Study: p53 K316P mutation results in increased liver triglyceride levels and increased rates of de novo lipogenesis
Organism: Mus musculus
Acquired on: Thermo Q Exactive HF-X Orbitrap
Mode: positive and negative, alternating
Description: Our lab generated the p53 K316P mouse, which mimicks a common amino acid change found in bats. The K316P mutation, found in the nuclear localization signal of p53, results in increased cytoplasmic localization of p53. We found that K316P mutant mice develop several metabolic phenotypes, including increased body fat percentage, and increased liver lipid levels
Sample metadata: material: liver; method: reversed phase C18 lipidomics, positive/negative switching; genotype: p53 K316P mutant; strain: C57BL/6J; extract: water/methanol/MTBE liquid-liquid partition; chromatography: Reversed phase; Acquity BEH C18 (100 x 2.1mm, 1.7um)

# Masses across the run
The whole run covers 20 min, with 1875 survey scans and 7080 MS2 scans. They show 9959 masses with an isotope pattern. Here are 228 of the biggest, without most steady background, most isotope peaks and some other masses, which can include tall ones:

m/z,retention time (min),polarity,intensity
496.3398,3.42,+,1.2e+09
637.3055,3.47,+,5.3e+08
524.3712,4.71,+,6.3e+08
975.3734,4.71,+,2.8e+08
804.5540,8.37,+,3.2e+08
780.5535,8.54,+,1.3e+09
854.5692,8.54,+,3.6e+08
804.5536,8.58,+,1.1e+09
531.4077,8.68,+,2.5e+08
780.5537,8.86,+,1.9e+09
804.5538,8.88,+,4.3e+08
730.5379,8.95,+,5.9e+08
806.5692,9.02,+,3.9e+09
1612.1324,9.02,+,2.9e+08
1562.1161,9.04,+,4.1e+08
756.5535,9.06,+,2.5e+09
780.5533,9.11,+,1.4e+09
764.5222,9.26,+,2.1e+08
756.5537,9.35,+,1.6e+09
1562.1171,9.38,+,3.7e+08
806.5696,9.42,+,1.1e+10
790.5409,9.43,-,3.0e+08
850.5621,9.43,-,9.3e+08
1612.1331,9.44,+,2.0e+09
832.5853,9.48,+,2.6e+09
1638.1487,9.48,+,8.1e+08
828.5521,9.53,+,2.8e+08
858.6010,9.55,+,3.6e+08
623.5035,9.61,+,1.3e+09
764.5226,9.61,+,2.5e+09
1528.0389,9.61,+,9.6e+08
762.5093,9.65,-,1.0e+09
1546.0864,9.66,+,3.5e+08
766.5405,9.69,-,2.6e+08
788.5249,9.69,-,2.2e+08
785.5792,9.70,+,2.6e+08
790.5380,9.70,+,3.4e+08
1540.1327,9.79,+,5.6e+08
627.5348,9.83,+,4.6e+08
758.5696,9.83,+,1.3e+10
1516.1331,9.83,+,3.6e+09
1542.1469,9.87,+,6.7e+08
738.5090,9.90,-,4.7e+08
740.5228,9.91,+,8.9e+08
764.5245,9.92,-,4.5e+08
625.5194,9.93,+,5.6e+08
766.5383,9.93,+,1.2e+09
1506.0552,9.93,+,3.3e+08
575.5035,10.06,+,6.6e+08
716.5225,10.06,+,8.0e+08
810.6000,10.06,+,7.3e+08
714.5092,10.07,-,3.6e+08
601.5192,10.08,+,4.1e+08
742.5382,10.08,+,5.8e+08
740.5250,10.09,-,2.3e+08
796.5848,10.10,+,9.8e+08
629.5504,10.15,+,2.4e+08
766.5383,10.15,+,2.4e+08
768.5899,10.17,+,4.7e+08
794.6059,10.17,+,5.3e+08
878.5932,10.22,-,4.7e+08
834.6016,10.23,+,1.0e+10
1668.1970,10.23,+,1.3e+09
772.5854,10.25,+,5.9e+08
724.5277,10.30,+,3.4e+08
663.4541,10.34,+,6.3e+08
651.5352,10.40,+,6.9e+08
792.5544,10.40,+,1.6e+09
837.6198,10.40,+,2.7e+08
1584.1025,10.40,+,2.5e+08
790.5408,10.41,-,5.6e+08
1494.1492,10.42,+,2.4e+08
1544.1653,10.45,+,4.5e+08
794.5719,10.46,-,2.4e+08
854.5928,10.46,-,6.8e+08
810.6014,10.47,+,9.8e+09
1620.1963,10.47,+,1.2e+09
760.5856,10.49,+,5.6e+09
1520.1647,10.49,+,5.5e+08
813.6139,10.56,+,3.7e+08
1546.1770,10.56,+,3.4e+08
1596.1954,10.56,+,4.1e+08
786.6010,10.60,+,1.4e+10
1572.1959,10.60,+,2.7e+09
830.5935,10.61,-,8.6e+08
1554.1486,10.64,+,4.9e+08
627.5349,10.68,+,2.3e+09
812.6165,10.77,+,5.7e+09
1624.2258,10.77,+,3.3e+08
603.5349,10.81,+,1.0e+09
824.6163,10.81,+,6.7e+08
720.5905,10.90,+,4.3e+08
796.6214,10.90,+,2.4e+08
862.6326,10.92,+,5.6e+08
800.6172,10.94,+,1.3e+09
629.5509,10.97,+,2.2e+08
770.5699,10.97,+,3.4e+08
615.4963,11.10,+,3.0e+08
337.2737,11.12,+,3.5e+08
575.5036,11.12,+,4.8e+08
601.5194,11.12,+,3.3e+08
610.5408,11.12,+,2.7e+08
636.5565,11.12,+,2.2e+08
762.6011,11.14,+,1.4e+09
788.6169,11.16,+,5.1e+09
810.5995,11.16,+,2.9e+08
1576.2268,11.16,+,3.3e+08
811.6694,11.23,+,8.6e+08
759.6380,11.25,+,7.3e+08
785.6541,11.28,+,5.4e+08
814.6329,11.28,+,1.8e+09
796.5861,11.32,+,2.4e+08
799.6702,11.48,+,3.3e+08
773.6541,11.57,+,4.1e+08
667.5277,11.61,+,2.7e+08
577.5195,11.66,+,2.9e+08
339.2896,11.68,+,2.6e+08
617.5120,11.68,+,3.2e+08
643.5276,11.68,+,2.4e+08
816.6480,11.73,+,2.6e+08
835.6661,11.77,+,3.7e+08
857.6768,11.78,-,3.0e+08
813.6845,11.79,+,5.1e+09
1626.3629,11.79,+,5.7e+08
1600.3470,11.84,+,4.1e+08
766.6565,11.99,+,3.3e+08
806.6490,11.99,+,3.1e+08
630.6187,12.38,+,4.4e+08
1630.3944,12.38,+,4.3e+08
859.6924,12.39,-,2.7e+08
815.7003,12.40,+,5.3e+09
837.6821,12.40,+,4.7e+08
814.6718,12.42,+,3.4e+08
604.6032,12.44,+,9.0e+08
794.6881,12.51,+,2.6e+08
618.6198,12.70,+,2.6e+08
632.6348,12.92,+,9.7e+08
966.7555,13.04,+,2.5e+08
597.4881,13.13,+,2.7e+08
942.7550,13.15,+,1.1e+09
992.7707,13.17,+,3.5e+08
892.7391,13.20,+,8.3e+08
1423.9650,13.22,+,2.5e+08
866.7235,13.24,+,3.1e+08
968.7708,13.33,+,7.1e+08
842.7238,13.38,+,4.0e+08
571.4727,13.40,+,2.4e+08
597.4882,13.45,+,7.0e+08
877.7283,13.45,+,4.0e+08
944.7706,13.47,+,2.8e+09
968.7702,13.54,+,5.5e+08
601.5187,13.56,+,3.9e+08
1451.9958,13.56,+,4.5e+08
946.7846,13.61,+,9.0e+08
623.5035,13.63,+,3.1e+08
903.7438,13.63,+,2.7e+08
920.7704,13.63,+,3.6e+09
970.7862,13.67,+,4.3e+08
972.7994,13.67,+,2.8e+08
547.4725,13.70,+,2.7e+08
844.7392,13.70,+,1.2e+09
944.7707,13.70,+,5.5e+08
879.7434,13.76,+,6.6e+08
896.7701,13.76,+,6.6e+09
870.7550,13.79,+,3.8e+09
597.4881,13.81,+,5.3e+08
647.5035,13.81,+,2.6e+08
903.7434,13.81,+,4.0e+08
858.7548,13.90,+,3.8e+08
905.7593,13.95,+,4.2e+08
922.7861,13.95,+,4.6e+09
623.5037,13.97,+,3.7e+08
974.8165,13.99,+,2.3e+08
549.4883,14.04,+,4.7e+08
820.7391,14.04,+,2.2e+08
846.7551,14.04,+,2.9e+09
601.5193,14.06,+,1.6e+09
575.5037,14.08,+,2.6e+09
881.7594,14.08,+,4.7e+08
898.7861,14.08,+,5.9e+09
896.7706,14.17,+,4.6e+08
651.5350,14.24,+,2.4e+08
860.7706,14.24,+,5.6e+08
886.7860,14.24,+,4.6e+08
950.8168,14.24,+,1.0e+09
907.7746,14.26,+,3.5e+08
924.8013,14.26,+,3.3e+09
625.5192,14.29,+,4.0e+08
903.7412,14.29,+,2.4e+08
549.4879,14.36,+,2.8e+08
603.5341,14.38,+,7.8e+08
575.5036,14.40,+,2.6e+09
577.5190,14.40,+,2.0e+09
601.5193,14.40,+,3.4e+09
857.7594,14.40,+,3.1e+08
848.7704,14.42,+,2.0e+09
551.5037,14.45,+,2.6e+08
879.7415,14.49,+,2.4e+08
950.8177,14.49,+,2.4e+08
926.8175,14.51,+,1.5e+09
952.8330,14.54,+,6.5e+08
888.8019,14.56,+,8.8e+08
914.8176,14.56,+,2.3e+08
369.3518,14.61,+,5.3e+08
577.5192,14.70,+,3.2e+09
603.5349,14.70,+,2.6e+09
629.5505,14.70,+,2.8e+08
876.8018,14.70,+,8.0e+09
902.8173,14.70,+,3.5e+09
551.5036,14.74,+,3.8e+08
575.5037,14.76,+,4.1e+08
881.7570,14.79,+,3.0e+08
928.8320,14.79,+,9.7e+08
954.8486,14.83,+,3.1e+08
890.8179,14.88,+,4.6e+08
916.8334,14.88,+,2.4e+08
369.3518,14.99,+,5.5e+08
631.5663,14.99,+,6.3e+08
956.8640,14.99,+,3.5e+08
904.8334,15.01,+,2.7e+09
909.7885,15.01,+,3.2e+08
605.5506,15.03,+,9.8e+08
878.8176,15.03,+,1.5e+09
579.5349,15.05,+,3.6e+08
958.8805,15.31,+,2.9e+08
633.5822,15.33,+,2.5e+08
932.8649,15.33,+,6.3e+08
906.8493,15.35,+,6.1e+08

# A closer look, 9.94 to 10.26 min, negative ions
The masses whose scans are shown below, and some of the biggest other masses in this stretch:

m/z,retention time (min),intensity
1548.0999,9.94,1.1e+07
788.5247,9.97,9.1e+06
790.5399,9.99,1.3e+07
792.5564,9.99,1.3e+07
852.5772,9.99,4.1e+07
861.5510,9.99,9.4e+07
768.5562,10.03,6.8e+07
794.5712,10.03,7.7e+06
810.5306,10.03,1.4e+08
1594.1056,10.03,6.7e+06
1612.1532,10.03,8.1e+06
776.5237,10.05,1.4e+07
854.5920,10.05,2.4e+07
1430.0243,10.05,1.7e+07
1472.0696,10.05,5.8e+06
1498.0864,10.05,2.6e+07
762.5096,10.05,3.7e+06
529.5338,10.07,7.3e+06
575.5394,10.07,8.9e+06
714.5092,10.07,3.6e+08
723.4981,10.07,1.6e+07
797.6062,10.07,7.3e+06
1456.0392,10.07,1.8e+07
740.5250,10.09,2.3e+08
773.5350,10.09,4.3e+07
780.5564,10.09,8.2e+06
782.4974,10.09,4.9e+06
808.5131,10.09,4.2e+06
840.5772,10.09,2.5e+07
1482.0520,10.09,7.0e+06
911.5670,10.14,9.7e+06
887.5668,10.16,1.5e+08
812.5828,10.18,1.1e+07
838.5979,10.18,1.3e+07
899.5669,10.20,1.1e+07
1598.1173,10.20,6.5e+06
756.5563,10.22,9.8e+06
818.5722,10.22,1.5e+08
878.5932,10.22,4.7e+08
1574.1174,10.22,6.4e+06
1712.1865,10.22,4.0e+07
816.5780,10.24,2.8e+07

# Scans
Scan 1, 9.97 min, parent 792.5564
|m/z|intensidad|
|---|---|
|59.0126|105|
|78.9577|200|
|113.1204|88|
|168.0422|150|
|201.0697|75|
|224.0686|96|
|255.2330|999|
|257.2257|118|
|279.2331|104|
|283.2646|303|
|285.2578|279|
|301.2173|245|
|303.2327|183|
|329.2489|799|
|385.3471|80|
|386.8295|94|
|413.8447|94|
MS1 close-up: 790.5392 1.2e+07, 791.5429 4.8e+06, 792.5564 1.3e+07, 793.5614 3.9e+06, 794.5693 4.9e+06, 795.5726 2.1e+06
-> Ion C45H79NO8P-, likely [M-H]- of C45H80NO8P; structure open. Estimated probability 0.94. Class: Glycerophospholipids.
Structure candidates for C45H80NO8P [M-H]-, most likely first: PE-NMe2(16:0/22:5(4Z,7Z,10Z,13Z,16Z)), CCCCCC=CCC=CCC=CCC=CCC=CCCC(=O)OC(COC(=O)CCCCCCCCCCCCCCC)COP(=O)(O)OCCN(C)C: 0.21 | PE-NMe2(22:5(4Z,7Z,10Z,13Z,16Z)/16:0), CCCCCC=CCC=CCC=CCC=CCC=CCCC(=O)OCC(COP(=O)(O)OCCN(C)C)OC(=O)CCCCCCCCCCCCCCC: 0.15 | PE-NMe2(20:4(5Z,8Z,11Z,14Z)/18:1(11Z)), CCCCCC=CCC=CCC=CCC=CCCCC(=O)OCC(COP(=O)(O)OCCN(C)C)OC(=O)CCCCCCCCCC=CCCCCCC: 0.06 | PE-NMe2(18:1(9Z)/20:4(8Z,11Z,14Z,17Z)), CCC=CCC=CCC=CCC=CCCCCCCC(=O)OC(COC(=O)CCCCCCCC=CCCCCCCCC)COP(=O)(O)OCCN(C)C: 0.04 | something else: 0.54
Fragment ions: 201.0697 C9H14O3P- | 255.2330 C16H31O2- | 279.2331 C18H31O2- | 283.2646 C18H35O2- | 301.2173 C20H29O2- | 303.2327 C20H31O2- | 329.2489 C22H33O2-

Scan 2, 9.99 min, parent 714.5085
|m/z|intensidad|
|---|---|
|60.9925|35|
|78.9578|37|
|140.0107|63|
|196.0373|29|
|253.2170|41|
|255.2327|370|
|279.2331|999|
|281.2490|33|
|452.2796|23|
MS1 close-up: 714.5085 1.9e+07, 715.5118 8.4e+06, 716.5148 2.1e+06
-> Level 3: PE 16:0_18:2 | C39H74NO8P | [M-H]-.
Fragment ions: 255.2327 C16H31O2- | 279.2331 C18H31O2-

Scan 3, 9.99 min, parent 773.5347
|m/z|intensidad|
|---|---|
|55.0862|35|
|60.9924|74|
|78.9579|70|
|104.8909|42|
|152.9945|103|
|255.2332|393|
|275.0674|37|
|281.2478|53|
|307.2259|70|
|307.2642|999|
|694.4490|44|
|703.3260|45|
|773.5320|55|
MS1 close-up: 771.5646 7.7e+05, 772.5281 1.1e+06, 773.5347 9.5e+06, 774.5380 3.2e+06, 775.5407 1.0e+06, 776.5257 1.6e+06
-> Ion C42H78O10P-, likely [M-H]- of C42H79O10P; structure open. A better scan would help confirm this. Estimated probability 0.93.
Fragment ions: 60.9924 CHO3- | 255.2332 C16H31O2- | 307.2642 C20H35O2- | 773.5320 C42H78O10P- (precursor)

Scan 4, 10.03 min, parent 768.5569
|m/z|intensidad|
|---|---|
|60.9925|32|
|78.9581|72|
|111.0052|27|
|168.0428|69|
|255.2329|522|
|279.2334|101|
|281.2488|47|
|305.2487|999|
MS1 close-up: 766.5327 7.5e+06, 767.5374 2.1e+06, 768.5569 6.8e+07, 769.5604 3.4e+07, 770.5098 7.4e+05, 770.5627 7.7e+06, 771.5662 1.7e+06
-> Ion C43H79NO8P-, likely [M-H]- of C43H80NO8P; structure open. Estimated probability 0.98. Class: Glycerophospholipids.
Structure candidates for C43H80NO8P [M-H]-, most likely first: PE-NMe2(16:0/20:3(5Z,8Z,11Z)), CCCCCCCCC=CCC=CCC=CCCCC(=O)OC(COC(=O)CCCCCCCCCCCCCCC)COP(=O)(O)OCCN(C)C: 0.28 | PE-NMe2(20:3(8Z,11Z,14Z)/16:0), CCCCCC=CCC=CCC=CCCCCCCC(=O)OCC(COP(=O)(O)OCCN(C)C)OC(=O)CCCCCCCCCCCCCCC: 0.12 | PE-NMe2(18:3(6Z,9Z,12Z)/18:0), CCCCCC=CCC=CCC=CCCCCC(=O)OCC(COP(=O)(O)OCCN(C)C)OC(=O)CCCCCCCCCCCCCCCCC: 0.04 | something else: 0.56
Fragment ions: 168.0428 C4H11NO4P- | 255.2329 C16H31O2- | 279.2334 C18H31O2- | 281.2488 C18H33O2- | 305.2487 C20H33O2-

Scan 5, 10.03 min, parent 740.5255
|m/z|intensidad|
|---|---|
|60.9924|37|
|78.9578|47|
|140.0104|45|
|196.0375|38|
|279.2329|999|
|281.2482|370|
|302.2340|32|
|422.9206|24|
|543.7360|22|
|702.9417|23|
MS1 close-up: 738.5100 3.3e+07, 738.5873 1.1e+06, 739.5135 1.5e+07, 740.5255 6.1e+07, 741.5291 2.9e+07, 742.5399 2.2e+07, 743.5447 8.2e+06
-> PE 18:1_18:2, C41H76NO8P, [M-H]-; phosphatidylethanolamine by its class-specific fragments.
Fragment ions: 279.2329 C18H31O2-

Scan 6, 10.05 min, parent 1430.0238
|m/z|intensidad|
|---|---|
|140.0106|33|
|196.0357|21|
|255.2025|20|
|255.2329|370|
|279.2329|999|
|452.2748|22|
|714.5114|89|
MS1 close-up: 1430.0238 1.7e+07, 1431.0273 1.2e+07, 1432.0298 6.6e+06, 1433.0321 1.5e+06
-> Elutes with scan 2, and together they fit one molecule, C39H74NO8P, as [M-H]- there and [2M-H]- here. [2M-H]- of PE 34:2, C39H74NO8P. Another ion of the same compound would help confirm this. Estimated probability 0.93.
Fragment ions: 255.2329 C16H31O2- | 279.2329 C18H31O2-

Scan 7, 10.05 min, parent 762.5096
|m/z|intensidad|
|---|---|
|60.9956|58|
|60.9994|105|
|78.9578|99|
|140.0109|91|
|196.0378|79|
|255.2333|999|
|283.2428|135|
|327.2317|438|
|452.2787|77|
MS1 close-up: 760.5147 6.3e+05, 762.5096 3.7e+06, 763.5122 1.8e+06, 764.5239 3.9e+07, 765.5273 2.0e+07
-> phosphatidylethanolamine; PE 16:0_22:6; C43H74NO8P; [M-H]-.
Fragment ions: 255.2333 C16H31O2- | 327.2317 C15H36O5P- | 452.2787 C21H43NO7P-

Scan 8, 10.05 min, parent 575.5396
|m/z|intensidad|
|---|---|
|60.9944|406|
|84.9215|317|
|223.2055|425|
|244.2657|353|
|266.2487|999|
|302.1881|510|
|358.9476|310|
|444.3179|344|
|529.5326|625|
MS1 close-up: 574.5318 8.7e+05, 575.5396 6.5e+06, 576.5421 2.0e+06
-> Likely inorganic or metal-containing ion. A better scan would help confirm this. Estimated probability 0.78.

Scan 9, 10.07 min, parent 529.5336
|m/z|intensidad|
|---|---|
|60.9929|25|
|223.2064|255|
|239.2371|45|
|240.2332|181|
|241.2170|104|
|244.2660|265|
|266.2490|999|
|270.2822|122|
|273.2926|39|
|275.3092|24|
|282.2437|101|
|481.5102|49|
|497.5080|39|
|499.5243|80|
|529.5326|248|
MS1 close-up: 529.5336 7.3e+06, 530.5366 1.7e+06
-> Ranked ion formulas (unconfirmed): C32H69N2O3-, score 0.29.

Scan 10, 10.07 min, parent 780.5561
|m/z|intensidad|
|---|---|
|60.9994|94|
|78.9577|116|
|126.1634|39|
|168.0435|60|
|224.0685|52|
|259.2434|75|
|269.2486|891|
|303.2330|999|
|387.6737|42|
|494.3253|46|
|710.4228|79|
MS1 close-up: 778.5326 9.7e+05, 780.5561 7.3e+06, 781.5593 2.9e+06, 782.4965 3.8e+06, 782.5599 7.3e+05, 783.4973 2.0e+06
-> Ion C44H79NO8P-, likely [M-H]- of C44H80NO8P; structure open. Estimated probability 0.79.
Structure candidates for C44H80NO8P [M-H]-, most likely first: CCCCCC=CCC=CCC=CCC=CCCCC(=O)OC(COC(=O)CCCCCCCCCCCCCCCC)COP(=O)(O)OCCN(C)C (in silico): 0.12 | CCCCCC=CCC=CCC=CCC=CCCCC(=O)OCC(COP(=O)(O)OCCN(C)C)OC(=O)CCCCCCCCCCCCCCCC (in silico): 0.04 | something else: 0.84
Fragment ions: 168.0435 C4H11NO4P- | 259.2434 C19H31- | 269.2486 C17H33O2- | 303.2330 C20H31O2- | 494.3253 C24H49NO7P-

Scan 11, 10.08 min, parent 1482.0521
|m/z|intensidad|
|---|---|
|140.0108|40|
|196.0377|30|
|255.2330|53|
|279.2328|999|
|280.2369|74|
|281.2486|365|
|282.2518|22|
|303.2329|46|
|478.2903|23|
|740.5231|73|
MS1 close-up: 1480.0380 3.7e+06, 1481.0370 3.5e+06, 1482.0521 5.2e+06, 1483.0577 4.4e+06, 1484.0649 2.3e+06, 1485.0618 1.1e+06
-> Comes out with scan 5, and together they fit one molecule, C41H76NO8P, as [M-H]- there and [2M-H]- here. [2M-H]- of PE 36:3, C41H76NO8P. Another ion of the same compound would help confirm this. Estimated probability 0.93.
Fragment ions: 255.2330 C16H31O2- | 279.2328 C18H31O2- | 281.2486 C18H33O2- | 303.2329 C20H31O2-

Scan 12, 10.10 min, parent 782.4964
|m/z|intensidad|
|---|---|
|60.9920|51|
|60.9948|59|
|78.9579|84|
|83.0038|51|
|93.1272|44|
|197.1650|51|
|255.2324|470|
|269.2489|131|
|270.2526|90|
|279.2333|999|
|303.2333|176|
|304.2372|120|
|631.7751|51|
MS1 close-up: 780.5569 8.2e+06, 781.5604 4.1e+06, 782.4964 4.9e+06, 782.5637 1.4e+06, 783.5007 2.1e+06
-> Appears at about the same time as scan 2, and together they fit one molecule, C39H74NO8P, as [M-H]- there and [M-H+HCOONa]- here. A weak lead: PE 34:2, C39H74NO8P, [M-H+HCOONa]-. Another ion of the same compound would help confirm this. Estimated probability 0.66.
Fragment ions: 269.2489 C17H33O2- | 279.2333 C18H31O2- | 303.2333 C20H31O2-

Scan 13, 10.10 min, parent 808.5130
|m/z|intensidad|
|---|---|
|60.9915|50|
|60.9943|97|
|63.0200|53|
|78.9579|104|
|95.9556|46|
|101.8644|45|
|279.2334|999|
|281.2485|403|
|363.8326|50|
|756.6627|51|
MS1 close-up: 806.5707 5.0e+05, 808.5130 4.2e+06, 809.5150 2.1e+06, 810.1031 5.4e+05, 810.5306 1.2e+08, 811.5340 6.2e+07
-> Appears at about the same time as scan 5, and the two masses fit one molecule, C41H76NO8P, as [M-H]- there and [M-H+HCOONa]- here. So this ion is probably C42H76NNaO10P-.
Fragment ions: 60.9943 CHO3- | 279.2334 C18H31O2-

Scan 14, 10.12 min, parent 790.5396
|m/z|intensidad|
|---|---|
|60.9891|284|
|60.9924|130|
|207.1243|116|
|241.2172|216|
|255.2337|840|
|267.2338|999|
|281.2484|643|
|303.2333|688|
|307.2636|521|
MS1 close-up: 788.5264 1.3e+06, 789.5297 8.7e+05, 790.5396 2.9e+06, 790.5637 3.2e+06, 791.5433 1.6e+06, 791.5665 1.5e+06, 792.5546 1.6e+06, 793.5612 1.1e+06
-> Ion C45H77NO8P-, likely [M-H]- of C45H78NO8P; structure open. Estimated probability 0.94.
Fragment ions: 60.9924 CHO3- | 207.1243 C9H19O5- | 241.2172 C15H29O2- | 255.2337 C16H31O2- | 267.2338 C17H31O2- | 281.2484 C18H33O2- | 303.2333 C20H31O2-

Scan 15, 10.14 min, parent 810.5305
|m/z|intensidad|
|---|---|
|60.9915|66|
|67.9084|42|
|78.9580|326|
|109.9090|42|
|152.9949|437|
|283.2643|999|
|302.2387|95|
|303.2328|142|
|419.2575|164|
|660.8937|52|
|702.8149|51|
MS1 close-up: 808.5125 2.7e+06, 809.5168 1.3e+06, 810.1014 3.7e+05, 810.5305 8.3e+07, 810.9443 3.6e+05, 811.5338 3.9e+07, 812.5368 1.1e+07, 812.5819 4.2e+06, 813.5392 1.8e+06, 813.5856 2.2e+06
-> The ion is C44H77NO10P-. Estimated probability 0.96.
Fragment ions: 283.2643 C18H35O2- | 303.2328 C20H31O2- | 419.2575 C21H40O6P-

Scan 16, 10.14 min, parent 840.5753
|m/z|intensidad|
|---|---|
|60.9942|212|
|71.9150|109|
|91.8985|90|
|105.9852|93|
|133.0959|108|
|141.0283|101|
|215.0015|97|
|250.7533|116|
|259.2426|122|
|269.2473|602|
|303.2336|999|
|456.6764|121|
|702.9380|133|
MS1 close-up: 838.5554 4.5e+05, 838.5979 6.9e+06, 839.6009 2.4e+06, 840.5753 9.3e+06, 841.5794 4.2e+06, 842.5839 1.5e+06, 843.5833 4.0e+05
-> Ion formula probably C46H83NO10P-. Another ion of the same compound would help confirm this. Estimated probability 0.75.
Fragment ions: 60.9942 CHO3- | 303.2336 C20H31O2-

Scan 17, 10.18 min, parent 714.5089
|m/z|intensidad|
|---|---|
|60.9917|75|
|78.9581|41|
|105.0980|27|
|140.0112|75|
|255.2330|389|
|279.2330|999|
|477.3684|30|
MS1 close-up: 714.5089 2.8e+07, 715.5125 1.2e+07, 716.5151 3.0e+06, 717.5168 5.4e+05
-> Lipid: PE 16:0_18:2 (C39H74NO8P, [M-H]-).
Fragment ions: 255.2330 C16H31O2- | 279.2330 C18H31O2-

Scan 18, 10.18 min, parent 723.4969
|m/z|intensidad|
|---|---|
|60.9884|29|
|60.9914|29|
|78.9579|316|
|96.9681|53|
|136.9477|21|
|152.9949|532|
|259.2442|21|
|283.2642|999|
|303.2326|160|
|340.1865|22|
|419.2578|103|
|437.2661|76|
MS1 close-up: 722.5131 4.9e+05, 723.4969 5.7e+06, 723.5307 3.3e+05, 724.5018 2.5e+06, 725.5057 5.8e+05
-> Ion C41H72O8P-, likely [M-H]- of C41H73O8P; structure open. Estimated probability 0.98.
Fragment ions: 283.2642 C18H35O2- | 419.2578 C21H40O6P-

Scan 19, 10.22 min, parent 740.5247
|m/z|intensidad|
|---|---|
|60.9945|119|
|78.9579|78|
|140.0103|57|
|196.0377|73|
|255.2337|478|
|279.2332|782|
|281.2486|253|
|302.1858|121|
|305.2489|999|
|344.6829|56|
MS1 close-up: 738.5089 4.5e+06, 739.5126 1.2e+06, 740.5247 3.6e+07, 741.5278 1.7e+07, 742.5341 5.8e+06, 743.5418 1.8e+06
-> PE 36:3, C41H76NO8P, [M-H]-; phosphatidylethanolamine by its class-specific fragments. Sum composition; the individual chains are not resolved.
Fragment ions: 255.2337 C16H31O2- | 279.2332 C18H31O2- | 281.2486 C18H33O2- | 305.2489 C20H33O2-

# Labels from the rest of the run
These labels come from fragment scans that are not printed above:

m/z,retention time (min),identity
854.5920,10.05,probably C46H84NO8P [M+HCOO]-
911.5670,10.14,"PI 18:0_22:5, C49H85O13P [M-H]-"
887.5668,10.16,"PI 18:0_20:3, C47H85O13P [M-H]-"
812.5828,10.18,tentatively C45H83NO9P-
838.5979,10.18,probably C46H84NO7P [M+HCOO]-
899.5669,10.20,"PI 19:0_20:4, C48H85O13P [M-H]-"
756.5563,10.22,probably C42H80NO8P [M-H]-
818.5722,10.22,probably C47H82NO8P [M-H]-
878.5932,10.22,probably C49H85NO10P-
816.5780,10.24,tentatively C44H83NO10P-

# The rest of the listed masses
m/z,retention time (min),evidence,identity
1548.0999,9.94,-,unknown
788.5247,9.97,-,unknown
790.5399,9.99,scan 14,probably C45H78NO8P [M-H]-
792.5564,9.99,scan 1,probably C45H80NO8P [M-H]-
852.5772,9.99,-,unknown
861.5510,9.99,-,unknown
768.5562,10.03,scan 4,probably C43H80NO8P [M-H]-
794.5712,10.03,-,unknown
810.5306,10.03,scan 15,C44H77NO10P-
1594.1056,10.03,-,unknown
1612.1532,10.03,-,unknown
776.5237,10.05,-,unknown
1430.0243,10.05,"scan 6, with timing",probably [2M-H]- of the molecule that gives 714.5092 (PE 16:0_18:2)
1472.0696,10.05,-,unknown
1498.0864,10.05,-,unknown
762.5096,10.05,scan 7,"PE 16:0_22:6, C43H74NO8P [M-H]-"
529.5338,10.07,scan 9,unknown
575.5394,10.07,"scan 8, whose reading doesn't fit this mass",unknown
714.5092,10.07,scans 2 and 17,"PE 16:0_18:2, C39H74NO8P [M-H]-"
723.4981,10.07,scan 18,probably C41H73O8P [M-H]-
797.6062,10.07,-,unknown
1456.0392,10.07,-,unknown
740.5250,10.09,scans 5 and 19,"PE 18:1_18:2, C41H76NO8P [M-H]-"
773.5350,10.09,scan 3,probably C42H79O10P [M-H]-
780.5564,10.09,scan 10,probably C44H80NO8P [M-H]-
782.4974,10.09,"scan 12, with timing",probably [M-H+HCOONa]- of the molecule that gives 714.5092 (PE 16:0_18:2)
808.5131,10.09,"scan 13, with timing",probably [M-H+HCOONa]- of the molecule that gives 740.5250 (PE 18:1_18:2)
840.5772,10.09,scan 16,tentatively C46H83NO10P-
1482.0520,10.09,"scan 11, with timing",probably [2M-H]- of the molecule that gives 740.5250 (PE 18:1_18:2)
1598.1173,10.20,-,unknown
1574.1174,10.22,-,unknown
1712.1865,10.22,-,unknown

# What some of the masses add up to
- At 10.07 min, 3 masses probably come from one molecule, PE 16:0_18:2 (C39H74NO8P): 714.5092 [M-H]-, 782.4974 [M-H+HCOONa]- and 1430.0243 [2M-H]-.
- At 10.09 min, 3 masses probably come from one molecule, PE 18:1_18:2 (C41H76NO8P): 740.5250 [M-H]-, 808.5131 [M-H+HCOONa]- and 1482.0520 [2M-H]-.